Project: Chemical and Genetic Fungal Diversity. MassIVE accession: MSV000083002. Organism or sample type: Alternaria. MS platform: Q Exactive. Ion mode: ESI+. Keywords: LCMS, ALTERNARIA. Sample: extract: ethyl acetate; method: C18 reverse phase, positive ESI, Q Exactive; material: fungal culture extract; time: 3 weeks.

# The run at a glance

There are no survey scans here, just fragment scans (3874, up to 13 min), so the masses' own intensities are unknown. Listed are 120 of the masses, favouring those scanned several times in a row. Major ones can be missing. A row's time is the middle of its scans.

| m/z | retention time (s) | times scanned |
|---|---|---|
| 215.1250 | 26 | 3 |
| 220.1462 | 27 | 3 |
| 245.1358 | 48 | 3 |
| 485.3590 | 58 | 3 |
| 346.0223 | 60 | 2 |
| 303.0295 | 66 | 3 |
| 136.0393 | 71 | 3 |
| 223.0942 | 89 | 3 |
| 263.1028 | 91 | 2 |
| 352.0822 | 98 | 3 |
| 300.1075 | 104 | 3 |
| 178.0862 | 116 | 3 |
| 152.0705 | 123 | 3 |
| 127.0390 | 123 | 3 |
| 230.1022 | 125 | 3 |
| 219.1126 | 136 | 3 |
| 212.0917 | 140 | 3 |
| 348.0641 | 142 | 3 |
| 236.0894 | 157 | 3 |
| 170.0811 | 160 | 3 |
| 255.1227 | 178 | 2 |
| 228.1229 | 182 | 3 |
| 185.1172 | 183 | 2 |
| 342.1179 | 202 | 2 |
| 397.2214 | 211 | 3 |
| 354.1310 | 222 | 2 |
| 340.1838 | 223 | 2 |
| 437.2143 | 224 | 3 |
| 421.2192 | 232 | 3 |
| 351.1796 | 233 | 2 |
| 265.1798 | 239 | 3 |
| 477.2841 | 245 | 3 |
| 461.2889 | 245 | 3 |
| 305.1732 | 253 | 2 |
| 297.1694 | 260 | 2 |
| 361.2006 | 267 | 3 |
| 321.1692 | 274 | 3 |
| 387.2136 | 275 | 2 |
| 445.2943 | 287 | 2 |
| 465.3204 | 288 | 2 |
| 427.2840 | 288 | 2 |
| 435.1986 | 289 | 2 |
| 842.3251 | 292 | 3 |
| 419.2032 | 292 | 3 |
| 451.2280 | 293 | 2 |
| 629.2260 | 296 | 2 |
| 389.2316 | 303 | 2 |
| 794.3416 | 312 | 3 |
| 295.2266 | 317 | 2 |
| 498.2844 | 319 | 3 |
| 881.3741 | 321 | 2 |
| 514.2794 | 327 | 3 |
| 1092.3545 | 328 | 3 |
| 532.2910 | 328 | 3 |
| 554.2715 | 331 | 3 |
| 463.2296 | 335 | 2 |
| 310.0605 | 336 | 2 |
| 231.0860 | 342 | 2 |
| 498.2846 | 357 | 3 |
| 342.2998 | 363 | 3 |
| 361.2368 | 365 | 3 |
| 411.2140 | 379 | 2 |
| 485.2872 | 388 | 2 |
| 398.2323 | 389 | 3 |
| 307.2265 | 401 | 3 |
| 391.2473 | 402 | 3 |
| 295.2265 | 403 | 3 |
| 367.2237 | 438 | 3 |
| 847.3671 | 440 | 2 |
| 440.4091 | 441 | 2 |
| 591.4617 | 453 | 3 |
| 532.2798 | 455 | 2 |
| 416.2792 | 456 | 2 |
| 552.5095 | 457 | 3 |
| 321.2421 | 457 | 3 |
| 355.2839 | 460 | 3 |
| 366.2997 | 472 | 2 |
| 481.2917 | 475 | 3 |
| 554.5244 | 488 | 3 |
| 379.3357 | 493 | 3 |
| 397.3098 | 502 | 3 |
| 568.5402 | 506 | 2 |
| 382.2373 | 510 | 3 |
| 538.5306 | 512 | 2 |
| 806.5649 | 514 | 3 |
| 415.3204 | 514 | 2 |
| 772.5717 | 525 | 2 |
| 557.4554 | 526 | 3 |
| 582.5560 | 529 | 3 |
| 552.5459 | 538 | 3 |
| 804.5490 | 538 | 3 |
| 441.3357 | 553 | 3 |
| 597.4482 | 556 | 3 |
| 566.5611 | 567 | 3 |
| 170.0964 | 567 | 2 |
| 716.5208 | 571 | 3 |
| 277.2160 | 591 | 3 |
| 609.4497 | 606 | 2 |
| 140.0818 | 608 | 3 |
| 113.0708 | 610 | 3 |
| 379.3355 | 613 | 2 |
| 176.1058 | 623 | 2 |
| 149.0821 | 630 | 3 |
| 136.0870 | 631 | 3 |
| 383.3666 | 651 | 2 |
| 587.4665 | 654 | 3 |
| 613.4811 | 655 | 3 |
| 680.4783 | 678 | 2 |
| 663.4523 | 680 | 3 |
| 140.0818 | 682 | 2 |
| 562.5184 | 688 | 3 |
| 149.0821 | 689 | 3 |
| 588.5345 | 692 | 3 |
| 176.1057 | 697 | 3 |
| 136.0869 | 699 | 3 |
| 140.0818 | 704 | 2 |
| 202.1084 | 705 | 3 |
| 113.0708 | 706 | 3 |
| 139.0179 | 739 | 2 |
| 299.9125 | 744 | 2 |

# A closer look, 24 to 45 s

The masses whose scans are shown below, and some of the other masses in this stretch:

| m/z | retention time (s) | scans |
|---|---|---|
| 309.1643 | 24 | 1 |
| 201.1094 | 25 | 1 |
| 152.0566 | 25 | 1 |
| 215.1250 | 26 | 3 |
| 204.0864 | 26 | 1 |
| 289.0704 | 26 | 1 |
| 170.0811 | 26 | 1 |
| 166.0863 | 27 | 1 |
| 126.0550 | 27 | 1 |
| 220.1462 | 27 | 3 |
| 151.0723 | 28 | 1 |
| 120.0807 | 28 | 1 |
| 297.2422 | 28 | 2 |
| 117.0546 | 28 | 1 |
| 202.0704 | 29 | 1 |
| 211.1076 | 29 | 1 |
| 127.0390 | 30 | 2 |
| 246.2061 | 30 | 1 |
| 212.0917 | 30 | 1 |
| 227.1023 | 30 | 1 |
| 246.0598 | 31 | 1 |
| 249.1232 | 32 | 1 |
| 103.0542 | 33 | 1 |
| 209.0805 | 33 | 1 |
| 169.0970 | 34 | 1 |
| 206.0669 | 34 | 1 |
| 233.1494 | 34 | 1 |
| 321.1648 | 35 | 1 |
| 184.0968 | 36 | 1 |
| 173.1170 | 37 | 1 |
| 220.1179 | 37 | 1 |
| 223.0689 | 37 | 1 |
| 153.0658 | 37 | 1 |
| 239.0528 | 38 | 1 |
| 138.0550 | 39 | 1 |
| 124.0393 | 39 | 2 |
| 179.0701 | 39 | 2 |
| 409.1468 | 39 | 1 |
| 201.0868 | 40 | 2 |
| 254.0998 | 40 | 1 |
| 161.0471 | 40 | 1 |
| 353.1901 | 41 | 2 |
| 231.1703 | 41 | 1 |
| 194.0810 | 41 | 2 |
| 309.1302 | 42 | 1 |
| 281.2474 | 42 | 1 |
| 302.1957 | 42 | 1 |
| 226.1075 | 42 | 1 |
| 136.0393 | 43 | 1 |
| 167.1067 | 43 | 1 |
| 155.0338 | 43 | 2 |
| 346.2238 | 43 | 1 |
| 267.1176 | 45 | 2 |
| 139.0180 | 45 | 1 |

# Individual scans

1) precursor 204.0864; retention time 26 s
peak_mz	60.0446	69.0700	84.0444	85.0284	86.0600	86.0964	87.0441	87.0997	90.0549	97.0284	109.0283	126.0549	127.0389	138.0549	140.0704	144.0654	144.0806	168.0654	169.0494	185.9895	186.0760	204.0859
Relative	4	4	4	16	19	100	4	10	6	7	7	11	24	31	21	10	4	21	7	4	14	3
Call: Likely formula C8H13NO5 ([M+H]+, ion C8H14NO5+).
Peak formulas, by exact mass: 85.0284 C4H5O2+ | 86.0600 C4H8NO+ | 86.0964 C5H12N+ | 90.0549 C3H8NO2+ | 97.0284 C5H5O2+ | 109.0283 C6H5O2+ | 126.0549 C6H8NO2+ (loss of C2H6O3) | 127.0389 C6H7O3+ (loss of C2H7NO2) | 138.0549 C7H8NO2+ | 140.0704 C7H10NO2+ (loss of CH2O2 + H2O) | 144.0654 C6H10NO3+ (loss of C2H4O2) | 168.0654 C8H10NO3+ (loss of 2 H2O) | 169.0494 C8H9O4+ (loss of H2O + NH3) | 186.0760 C8H12NO4+ (loss of H2O) | 204.0859 C8H14NO5+ precursor

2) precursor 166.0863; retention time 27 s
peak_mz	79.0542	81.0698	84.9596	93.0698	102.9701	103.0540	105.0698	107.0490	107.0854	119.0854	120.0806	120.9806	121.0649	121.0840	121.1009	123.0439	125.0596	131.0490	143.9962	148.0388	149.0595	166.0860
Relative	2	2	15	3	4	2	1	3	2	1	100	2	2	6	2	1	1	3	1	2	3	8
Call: The ion is C9H12NO2+.
Peak formulas, by exact mass: 120.0806 C8H10N+ (loss of CH2O2) | 166.0860 C9H12NO2+ precursor

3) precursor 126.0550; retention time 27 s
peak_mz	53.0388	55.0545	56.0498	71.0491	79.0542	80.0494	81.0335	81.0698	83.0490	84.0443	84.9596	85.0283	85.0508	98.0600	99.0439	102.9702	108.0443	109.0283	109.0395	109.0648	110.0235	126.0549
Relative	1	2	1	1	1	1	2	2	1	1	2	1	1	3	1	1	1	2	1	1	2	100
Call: The ion is C6H8NO2+.
Peak formulas, by exact mass: 53.0388 C4H5+ (loss of C2H3NO2) | 55.0545 C4H7+ (loss of C2HNO2) | 56.0498 C3H6N+ (loss of C3H2O2) | 71.0491 C4H7O+ (loss of C2HNO) | 80.0494 C5H6N+ (loss of CH2O2) | 81.0335 C5H5O+ (loss of CH3NO) | 83.0490 C5H7O+ (loss of HNCO) | 84.0443 C4H6NO+ (loss of C2H2O) | 85.0283 C4H5O2+ (loss of C2H3N) | 98.0600 C5H8NO+ (loss of CO) | 99.0439 C5H7O2+ (loss of HCN) | 108.0443 C6H6NO+ (loss of H2O) | 109.0283 C6H5O2+ (loss of NH3) | 110.0235 C5H4NO2+ (loss of CH4) | 126.0549 C6H8NO2+ precursor

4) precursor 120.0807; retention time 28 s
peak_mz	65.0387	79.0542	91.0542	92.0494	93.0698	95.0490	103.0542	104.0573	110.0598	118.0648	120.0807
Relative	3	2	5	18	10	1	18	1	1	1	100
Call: The ion is C8H10N+.
Peak formulas, by exact mass: 65.0387 C5H5+ (loss of C3H5N) | 79.0542 C6H7+ (loss of C2H3N) | 91.0542 C7H7+ (loss of CH3N) | 92.0494 C6H6N+ (loss of C2H4) | 93.0698 C7H9+ (loss of HCN) | 103.0542 C8H7+ (loss of NH3) | 120.0807 C8H10N+ precursor

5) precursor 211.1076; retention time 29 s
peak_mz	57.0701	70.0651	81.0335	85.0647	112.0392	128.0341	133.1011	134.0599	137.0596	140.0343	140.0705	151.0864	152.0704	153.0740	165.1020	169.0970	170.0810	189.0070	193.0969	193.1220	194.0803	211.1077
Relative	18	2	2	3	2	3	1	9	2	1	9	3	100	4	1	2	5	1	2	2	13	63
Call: The ion is C10H15N2O3+.
Peak formulas, by exact mass: 57.0701 C4H9+ | 134.0599 C8H8NO+ (loss of C2H7NO2) | 140.0705 C7H10NO2+ (loss of C3H5NO) | 152.0704 C8H10NO2+ (loss of C2H5NO) | 170.0810 C8H12NO3+ (loss of C2H3N) | 194.0803 C10H12NO3+ (loss of NH3) | 211.1077 C10H15N2O3+ precursor
Possible structures for C10H14N2O3 [M+H]+ (probability): CC(=O)NCc1c(CO)cnc(C)c1O, p=0.14 | CC(=O)NCc1c(O)c(=O)cc(C)n1C, p=0.05 | none of these, p=0.81

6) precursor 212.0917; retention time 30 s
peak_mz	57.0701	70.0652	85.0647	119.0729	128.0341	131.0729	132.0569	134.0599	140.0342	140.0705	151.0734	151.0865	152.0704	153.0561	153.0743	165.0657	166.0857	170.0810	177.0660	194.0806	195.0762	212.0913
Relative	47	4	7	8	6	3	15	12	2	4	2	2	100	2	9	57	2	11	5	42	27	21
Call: The ion is C10H14NO4+.
Peak formulas, by exact mass: 57.0701 C4H9+ | 85.0647 C5H9O+ | 128.0341 C5H6NO3+ (loss of C5H8O) | 132.0569 C9H8O+• | 134.0599 C8H8NO+ (loss of C2H6O3) | 140.0705 C7H10NO2+ (loss of C3H4O2) | 152.0704 C8H10NO2+ (loss of C2H4O2) | 170.0810 C8H12NO3+ (loss of C2H2O) | 194.0806 C10H12NO3+ (loss of H2O) | 212.0913 C10H14NO4+ precursor

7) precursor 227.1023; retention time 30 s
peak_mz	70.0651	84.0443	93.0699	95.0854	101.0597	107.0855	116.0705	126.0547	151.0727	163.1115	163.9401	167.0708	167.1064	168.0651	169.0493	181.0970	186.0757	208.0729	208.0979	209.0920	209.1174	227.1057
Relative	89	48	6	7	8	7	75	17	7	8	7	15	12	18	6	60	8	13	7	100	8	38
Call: Likely formula C10H14N2O4 ([M+H]+, ion C10H15N2O4+).
Peak formulas, by exact mass: 70.0651 C4H8N+ | 84.0443 C4H6NO+ | 93.0699 C7H9+ | 95.0854 C7H11+ | 101.0597 C5H9O2+ | 107.0855 C8H11+ | 116.0705 C5H10NO2+ | 126.0547 C6H8NO2+ | 167.0708 C9H11O3+ (loss of CH4N2O) | 168.0651 C8H10NO3+ (loss of C2H5NO) | 169.0493 C8H9O4+ (loss of C2H6N2) | 181.0970 C9H13N2O2+ (loss of CH2O2) | 186.0757 C8H12NO4+ (loss of C2H3N) | 209.0920 C10H13N2O3+ (loss of H2O)
Possible structures for C10H14N2O4 [M+H]+ (probability): PyroGlu-Pro, O=C1CCC(C(=O)N2CCCC2C(=O)O)N1, p=0.10 | Cyclo(Pro-Glu), O=C(O)CCC1NC(=O)C2CCCN2C1=O, p=0.04 | none of these, p=0.86

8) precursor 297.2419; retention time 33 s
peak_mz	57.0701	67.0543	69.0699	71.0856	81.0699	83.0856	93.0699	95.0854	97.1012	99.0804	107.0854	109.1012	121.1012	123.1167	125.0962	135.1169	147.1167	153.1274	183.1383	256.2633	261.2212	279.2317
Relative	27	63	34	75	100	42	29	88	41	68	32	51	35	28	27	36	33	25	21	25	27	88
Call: The ion is C18H33O3+.
Peak formulas, by exact mass: 57.0701 C4H9+ | 67.0543 C5H7+ | 69.0699 C5H9+ | 71.0856 C5H11+ | 81.0699 C6H9+ | 83.0856 C6H11+ | 93.0699 C7H9+ | 95.0854 C7H11+ | 97.1012 C7H13+ | 99.0804 C6H11O+ | 107.0854 C8H11+ | 109.1012 C8H13+ | 123.1167 C9H15+ | 125.0962 C8H13O+ | 135.1169 C10H15+ | 147.1167 C11H15+ | 153.1274 C10H17O+ | 183.1383 C11H19O2+ | 261.2212 C18H29O+ (loss of 2 H2O) | 279.2317 C18H31O2+ (loss of H2O)

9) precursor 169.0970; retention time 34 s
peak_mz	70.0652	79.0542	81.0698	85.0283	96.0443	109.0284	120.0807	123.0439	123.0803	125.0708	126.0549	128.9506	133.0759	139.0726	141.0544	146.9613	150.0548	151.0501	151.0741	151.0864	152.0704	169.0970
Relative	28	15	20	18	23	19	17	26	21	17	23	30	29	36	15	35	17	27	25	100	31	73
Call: The ion is C8H13N2O2+.
Peak formulas, by exact mass: 70.0652 C4H8N+ (loss of C4H5NO2) | 79.0542 C6H7+ (loss of C2H6N2O2) | 81.0698 C6H9+ (loss of C2H4N2O2) | 85.0283 C4H5O2+ (loss of C4H8N2) | 96.0443 C5H6NO+ (loss of C3H7NO) | 109.0284 C6H5O2+ (loss of C2H8N2) | 123.0439 C7H7O2+ (loss of CH6N2) | 125.0708 C6H9N2O+ (loss of C2H4O) | 126.0549 C6H8NO2+ (loss of C2H5N) | 133.0759 C8H9N2+ (loss of 2 H2O) | 151.0864 C8H11N2O+ (loss of H2O) | 152.0704 C8H10NO2+ (loss of NH3) | 169.0970 C8H13N2O2+ precursor

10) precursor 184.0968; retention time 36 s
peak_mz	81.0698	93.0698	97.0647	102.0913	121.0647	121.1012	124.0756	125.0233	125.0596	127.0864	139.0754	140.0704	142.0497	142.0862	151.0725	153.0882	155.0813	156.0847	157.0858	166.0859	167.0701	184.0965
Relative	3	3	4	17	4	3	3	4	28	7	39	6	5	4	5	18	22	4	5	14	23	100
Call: The ion is C9H14NO3+.
Peak formulas, by exact mass: 81.0698 C6H9+ | 93.0698 C7H9+ (loss of C2H5NO3) | 97.0647 C6H9O+ (loss of C3H5NO2) | 102.0913 C5H12NO+ (loss of C4H2O2) | 121.0647 C8H9O+ (loss of CH5NO2) | 124.0756 C7H10NO+ (loss of C2H4O2) | 125.0233 C6H5O3+ (loss of C3H9N) | 125.0596 C7H9O2+ (loss of C2H5NO) | 139.0754 C8H11O2+ (loss of CH3NO) | 140.0704 C7H10NO2+ (loss of C2H4O) | 142.0497 C6H8NO3+ (loss of C3H6) | 142.0862 C7H12NO2+ (loss of C2H2O) | 166.0859 C9H12NO2+ (loss of H2O) | 167.0701 C9H11O3+ (loss of NH3) | 184.0965 C9H14NO3+ precursor

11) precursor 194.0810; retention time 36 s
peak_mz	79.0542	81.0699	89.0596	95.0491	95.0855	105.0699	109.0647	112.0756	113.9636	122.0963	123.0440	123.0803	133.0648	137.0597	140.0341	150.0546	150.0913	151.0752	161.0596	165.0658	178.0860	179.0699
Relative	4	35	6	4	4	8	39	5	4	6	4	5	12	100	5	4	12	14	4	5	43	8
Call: The ion is C10H12NO3+.
Peak formulas, by exact mass: 81.0699 C6H9+ | 89.0596 C4H9O2+ | 95.0855 C7H11+ (loss of C3HNO3) | 105.0699 C8H9+ (loss of C2H3NO3) | 109.0647 C7H9O+ (loss of C3H3NO2) | 112.0756 C6H10NO+ (loss of C4H2O2) | 122.0963 C8H12N+ (loss of C2O3) | 123.0440 C7H7O2+ (loss of C3H5NO) | 123.0803 C8H11O+ (loss of C2HNO2) | 133.0648 C9H9O+ (loss of CH3NO2) | 137.0597 C8H9O2+ (loss of C2H3NO) | 140.0341 C6H6NO3+ (loss of C4H6) | 150.0913 C9H12NO+ (loss of CO2) | 151.0752 C9H11O2+ (loss of HNCO)

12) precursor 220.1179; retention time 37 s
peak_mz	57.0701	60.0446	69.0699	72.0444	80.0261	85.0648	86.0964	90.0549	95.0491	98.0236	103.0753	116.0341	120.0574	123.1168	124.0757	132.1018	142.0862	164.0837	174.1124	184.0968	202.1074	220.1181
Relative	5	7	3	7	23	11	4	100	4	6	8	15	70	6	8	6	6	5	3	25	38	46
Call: Level 3: C9H17NO5 | [M+H]+ | pantothenic acid or isomer | CC(C)(CO)C(O)C(=O)NCCC(=O)O.
Peak formulas, by exact mass: 57.0701 C4H9+ | 69.0699 C5H9+ | 72.0444 C3H6NO+ | 85.0648 C5H9O+ | 86.0964 C5H12N+ | 90.0549 C3H8NO2+ | 95.0491 C6H7O+ | 98.0236 C4H4NO2+ | 103.0753 C5H11O2+ | 116.0341 C4H6NO3+ | 124.0757 C7H10NO+ | 142.0862 C7H12NO2+ (loss of C2H6O3) | 174.1124 C8H16NO3+ (loss of CH2O2) | 184.0968 C9H14NO3+ (loss of 2 H2O) | 202.1074 C9H16NO4+ (loss of H2O) | 220.1181 C9H18NO5+ precursor

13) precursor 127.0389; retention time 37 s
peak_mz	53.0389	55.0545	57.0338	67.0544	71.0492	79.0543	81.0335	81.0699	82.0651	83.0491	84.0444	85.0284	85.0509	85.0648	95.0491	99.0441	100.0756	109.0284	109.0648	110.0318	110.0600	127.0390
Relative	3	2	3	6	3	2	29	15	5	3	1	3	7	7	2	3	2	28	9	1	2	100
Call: The ion is C6H7O3+.
Peak formulas, by exact mass: 53.0389 C4H5+ (loss of C2H2O3) | 55.0545 C4H7+ (loss of C2O3) | 57.0338 C3H5O+ (loss of C3H2O2) | 71.0492 C4H7O+ (loss of C2O2) | 81.0335 C5H5O+ (loss of CH2O2) | 83.0491 C5H7O+ (loss of CO2) | 85.0284 C4H5O2+ (loss of C2H2O) | 99.0441 C5H7O2+ (loss of CO) | 109.0284 C6H5O2+ (loss of H2O) | 127.0390 C6H7O3+ precursor

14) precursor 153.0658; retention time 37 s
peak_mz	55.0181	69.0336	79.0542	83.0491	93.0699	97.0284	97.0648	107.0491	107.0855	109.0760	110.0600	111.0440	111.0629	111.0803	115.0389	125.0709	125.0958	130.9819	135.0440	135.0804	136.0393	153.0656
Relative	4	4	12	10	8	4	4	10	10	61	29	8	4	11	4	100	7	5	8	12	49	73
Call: Likely formula C7H8N2O2 ([M+H]+, ion C7H9N2O2+).
Peak formulas, by exact mass: 55.0181 C3H3O+ (loss of C4H6N2O) | 69.0336 C4H5O+ (loss of C3H4N2O) | 79.0542 C6H7+ (loss of CH2N2O2) | 83.0491 C5H7O+ (loss of C2H2N2O) | 97.0648 C6H9O+ (loss of CN2O) | 109.0760 C6H9N2+ (loss of CO2) | 110.0600 C6H8NO+ (loss of HNCO) | 111.0440 C6H7O2+ (loss of CH2N2) | 125.0709 C6H9N2O+ (loss of CO) | 136.0393 C7H6NO2+ (loss of NH3) | 153.0656 C7H9N2O2+ precursor

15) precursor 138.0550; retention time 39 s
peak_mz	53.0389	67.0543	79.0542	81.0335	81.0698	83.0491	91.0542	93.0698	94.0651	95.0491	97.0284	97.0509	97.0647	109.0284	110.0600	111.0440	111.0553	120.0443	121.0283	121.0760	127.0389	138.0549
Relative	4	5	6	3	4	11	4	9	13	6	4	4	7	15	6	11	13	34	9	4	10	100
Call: The ion is C7H8NO2+.
Peak formulas, by exact mass: 53.0389 C4H5+ (loss of C3H3NO2) | 67.0543 C5H7+ (loss of C2HNO2) | 79.0542 C6H7+ (loss of CHNO2) | 81.0335 C5H5O+ (loss of C2H3NO) | 83.0491 C5H7O+ (loss of C2HNO) | 94.0651 C6H8N+ (loss of CO2) | 95.0491 C6H7O+ (loss of HNCO) | 97.0284 C5H5O2+ (loss of C2H3N) | 109.0284 C6H5O2+ (loss of CH3N) | 110.0600 C6H8NO+ (loss of CO) | 111.0440 C6H7O2+ (loss of HCN) | 120.0443 C7H6NO+ (loss of H2O) | 121.0283 C7H5O2+ (loss of NH3) | 138.0549 C7H8NO2+ precursor

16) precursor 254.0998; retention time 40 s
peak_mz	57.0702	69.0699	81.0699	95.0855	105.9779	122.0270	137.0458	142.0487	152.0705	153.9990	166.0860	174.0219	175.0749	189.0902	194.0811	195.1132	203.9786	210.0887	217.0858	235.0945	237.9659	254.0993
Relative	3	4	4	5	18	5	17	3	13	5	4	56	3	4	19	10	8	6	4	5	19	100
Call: Ion formula probably C10H17NNaO5+. This ion alone may not settle the call.

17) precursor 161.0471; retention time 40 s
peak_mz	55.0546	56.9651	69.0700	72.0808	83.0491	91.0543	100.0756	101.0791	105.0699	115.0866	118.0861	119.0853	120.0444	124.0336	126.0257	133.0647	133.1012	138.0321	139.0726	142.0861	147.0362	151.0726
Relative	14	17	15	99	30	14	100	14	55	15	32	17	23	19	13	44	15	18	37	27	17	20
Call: Low-mass fragments fit 100.0756 C5H10NO+, 91.0543 C7H7+, 83.0491 C5H7O+, 72.0808 C4H10N+, 69.0700 C5H9+, 55.0546 C4H7+. No confident formula. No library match.

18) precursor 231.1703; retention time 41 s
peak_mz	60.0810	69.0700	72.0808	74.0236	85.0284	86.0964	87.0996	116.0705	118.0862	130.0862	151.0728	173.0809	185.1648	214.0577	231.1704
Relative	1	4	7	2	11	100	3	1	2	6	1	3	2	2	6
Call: [M+H]+ of C11H22N2O3; a weak lead is H-Ile-Val-OH, CCC(C)C(N)C(=O)NC(C(=O)O)C(C)C or something close to it.
Peak formulas, by exact mass: 72.0808 C4H10N+ | 85.0284 C4H5O2+ | 86.0964 C5H12N+ | 130.0862 C6H12NO2+ | 231.1704 C11H23N2O3+ precursor
Possible structures for C11H22N2O3 [M+H]+ (probability): H-Ile-Val-OH, CCC(C)C(N)C(=O)NC(C(=O)O)C(C)C, p=0.44 | Leucylvaline, CC(C)CC(N)C(=O)NC(C(=O)O)C(C)C, p=0.06 | none of these, p=0.50

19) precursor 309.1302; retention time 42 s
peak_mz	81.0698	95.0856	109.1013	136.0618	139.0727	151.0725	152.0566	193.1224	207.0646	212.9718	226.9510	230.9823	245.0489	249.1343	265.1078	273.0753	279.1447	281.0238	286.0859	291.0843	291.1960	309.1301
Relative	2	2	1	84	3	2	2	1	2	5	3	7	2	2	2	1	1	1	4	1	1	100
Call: Likely formula C12H16N6O4 ([M+H]+, ion C12H17N6O4+). This scan alone may not settle the call.
Peak formulas, by exact mass: 136.0618 C5H6N5+ | 309.1301 C12H17N6O4+ precursor
Possible structures for C12H16N6O4 [M+H]+ (probability): NECA, CCNC(=O)C1OC(n2cnc3c(N)ncnc32)C(O)C1O, p=0.22 | none of these, p=0.78

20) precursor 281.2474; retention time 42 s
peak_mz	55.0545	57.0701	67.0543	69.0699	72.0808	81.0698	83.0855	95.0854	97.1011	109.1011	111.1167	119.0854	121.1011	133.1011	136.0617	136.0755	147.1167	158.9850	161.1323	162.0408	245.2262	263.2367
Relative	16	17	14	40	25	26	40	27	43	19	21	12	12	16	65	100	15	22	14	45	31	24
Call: The ion is C18H33O2+.
Peak formulas, by exact mass: 55.0545 C4H7+ | 57.0701 C4H9+ | 67.0543 C5H7+ | 69.0699 C5H9+ | 81.0698 C6H9+ | 83.0855 C6H11+ | 95.0854 C7H11+ | 97.1011 C7H13+ | 109.1011 C8H13+ | 111.1167 C8H15+ | 119.0854 C9H11+ | 147.1167 C11H15+ | 245.2262 C18H29+ (loss of 2 H2O) | 263.2367 C18H31O+ (loss of H2O)

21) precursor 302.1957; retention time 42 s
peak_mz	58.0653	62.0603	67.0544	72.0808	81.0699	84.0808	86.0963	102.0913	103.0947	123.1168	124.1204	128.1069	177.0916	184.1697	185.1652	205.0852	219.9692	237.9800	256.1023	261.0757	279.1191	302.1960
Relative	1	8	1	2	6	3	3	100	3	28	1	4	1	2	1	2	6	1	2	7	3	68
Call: Tentatively CC1(C)CC(OC(=O)CCC(=O)O)CC(C)(C)N1CCO (C15H27NO5, [M+H]+).
Peak formulas, by exact mass: 62.0603 C2H8NO+ | 81.0699 C6H9+ | 102.0913 C5H12NO+ | 123.1168 C9H15+ | 128.1069 C7H14NO+ | 302.1960 C15H28NO5+ precursor
Possible structures for C15H27NO5 [M+H]+ (probability): CC1(C)CC(OC(=O)CCC(=O)O)CC(C)(C)N1CCO, p=0.64 | CC1(C)CC(O)CC(C)(C)N1CCOC(=O)CCC(=O)O, p=0.05 | CCON1C(C)(C)CC(OC(=O)CCC(=O)O)CC1(C)C, p=0.04 | CC(O)N1C(C)(C)CC(OC(=O)CCC(=O)O)CC1(C)C, p=0.03 | none of these, p=0.24

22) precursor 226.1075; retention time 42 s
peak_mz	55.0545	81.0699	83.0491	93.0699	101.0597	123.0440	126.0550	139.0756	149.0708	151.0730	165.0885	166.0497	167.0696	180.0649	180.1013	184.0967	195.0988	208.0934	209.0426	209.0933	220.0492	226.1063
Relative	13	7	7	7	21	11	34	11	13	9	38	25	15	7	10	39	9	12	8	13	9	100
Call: Likely formula C11H15NO4 ([M+H]+, ion C11H16NO4+).
Peak formulas, by exact mass: 55.0545 C4H7+ | 81.0699 C6H9+ | 83.0491 C5H7O+ | 93.0699 C7H9+ | 101.0597 C5H9O2+ | 123.0440 C7H7O2+ | 126.0550 C6H8NO2+ | 139.0756 C8H11O2+ (loss of C3H5NO2) | 166.0497 C8H8NO3+ (loss of C3H8O) | 167.0696 C9H11O3+ (loss of C2H5NO) | 180.0649 C9H10NO3+ (loss of C2H6O) | 180.1013 C10H14NO2+ (loss of CH2O2) | 184.0967 C9H14NO3+ (loss of C2H2O) | 226.1063 C11H16NO4+ precursor

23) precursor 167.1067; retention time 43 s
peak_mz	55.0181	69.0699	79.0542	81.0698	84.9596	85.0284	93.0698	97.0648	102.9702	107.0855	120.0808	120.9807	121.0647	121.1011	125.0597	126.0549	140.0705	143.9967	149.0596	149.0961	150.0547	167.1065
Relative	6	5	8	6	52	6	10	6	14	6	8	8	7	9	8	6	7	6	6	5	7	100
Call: Neutral losses: C3H6 to 125.0597, C2H6O to 121.0647, C2H4O2 to 107.0855. Low-mass fragments fit 149.0961 C10H13O+, 125.0597 C7H9O2+, 121.0647 C8H9O+, 120.0808 C8H10N+, 107.0855 C8H11+, 97.0648 C6H9O+, 93.0698 C7H9+, 85.0284 C4H5O2+, 81.0698 C6H9+, 79.0542 C6H7+, 69.0699 C5H9+, 55.0181 C3H3O+. Often a marker: 120.0808 (phenylalanine immonium); isomers are possible. No confident formula. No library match.

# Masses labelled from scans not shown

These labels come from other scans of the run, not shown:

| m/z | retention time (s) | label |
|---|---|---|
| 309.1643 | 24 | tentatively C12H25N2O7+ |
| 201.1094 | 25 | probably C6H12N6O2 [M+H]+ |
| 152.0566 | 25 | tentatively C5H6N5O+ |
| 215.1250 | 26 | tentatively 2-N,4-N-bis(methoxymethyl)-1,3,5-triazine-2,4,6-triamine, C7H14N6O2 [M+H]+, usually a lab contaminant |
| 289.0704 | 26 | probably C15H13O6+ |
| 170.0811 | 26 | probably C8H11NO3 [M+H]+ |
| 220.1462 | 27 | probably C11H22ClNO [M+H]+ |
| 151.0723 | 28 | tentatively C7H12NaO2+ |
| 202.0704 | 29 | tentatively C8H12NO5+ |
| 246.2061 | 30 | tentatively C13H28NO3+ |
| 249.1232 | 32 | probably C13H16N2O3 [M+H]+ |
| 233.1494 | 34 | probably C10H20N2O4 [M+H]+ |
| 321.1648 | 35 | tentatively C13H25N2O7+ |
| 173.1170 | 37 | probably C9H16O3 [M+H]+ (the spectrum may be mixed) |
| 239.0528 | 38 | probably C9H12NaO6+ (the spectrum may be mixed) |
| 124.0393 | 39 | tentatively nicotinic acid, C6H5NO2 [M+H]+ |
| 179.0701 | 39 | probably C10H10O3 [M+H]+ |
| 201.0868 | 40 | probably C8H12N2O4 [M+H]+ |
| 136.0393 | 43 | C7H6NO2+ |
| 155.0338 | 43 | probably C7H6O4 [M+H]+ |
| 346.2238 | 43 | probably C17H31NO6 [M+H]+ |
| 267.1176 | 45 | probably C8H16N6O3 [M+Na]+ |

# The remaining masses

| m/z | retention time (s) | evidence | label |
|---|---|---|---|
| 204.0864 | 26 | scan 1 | probably C8H13NO5 [M+H]+ |
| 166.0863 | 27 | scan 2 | C9H12NO2+ |
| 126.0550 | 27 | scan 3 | C6H8NO2+ |
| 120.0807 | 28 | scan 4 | C8H10N+ |
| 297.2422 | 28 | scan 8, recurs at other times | C18H33O3+ (perhaps background, or a peak's tail) |
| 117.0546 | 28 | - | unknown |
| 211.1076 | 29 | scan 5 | C10H15N2O3+ |
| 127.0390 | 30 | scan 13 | C6H7O3+ |
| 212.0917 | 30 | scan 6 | C10H14NO4+ |
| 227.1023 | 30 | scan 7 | probably C10H14N2O4 [M+H]+ |
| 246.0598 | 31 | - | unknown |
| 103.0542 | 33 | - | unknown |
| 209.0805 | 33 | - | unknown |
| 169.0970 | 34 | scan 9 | C8H13N2O2+ |
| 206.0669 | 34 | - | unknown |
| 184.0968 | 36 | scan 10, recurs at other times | C9H14NO3+ (perhaps background, or a peak's tail) |
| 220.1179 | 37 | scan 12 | tentatively pantothenic acid or an isomer, C9H17NO5 [M+H]+ |
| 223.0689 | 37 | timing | probably [M+Na]+ of the molecule that gives 201.0868 (C8H12N2O4) |
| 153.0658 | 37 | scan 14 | probably C7H8N2O2 [M+H]+ |
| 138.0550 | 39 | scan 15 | C7H8NO2+ |
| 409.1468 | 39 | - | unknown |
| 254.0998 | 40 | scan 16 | tentatively C10H17NNaO5+ |
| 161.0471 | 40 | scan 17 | unknown |
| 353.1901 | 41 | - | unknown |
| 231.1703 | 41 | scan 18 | tentatively H-Ile-Val-OH or an isomer, C11H22N2O3 [M+H]+ |
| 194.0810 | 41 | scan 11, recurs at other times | C10H12NO3+ (perhaps background, or a peak's tail) |
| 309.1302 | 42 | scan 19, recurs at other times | probably C12H16N6O4 [M+H]+ (perhaps background, or a peak's tail) |
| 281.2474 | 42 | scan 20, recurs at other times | C18H33O2+ (perhaps background, or a peak's tail) |
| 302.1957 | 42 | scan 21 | tentatively CC1(C)CC(OC(=O)CCC(=O)O)CC(C)(C)N1CCO, C15H27NO5 [M+H]+, usually a lab contaminant |
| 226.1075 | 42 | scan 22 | probably C11H15NO4 [M+H]+ |
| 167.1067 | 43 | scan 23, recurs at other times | unknown (perhaps background, or a peak's tail) |
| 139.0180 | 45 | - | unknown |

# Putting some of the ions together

- At 40 s, 2 masses probably come from one molecule, C8H12N2O4: 201.0868 [M+H]+ and 223.0689 [M+Na]+.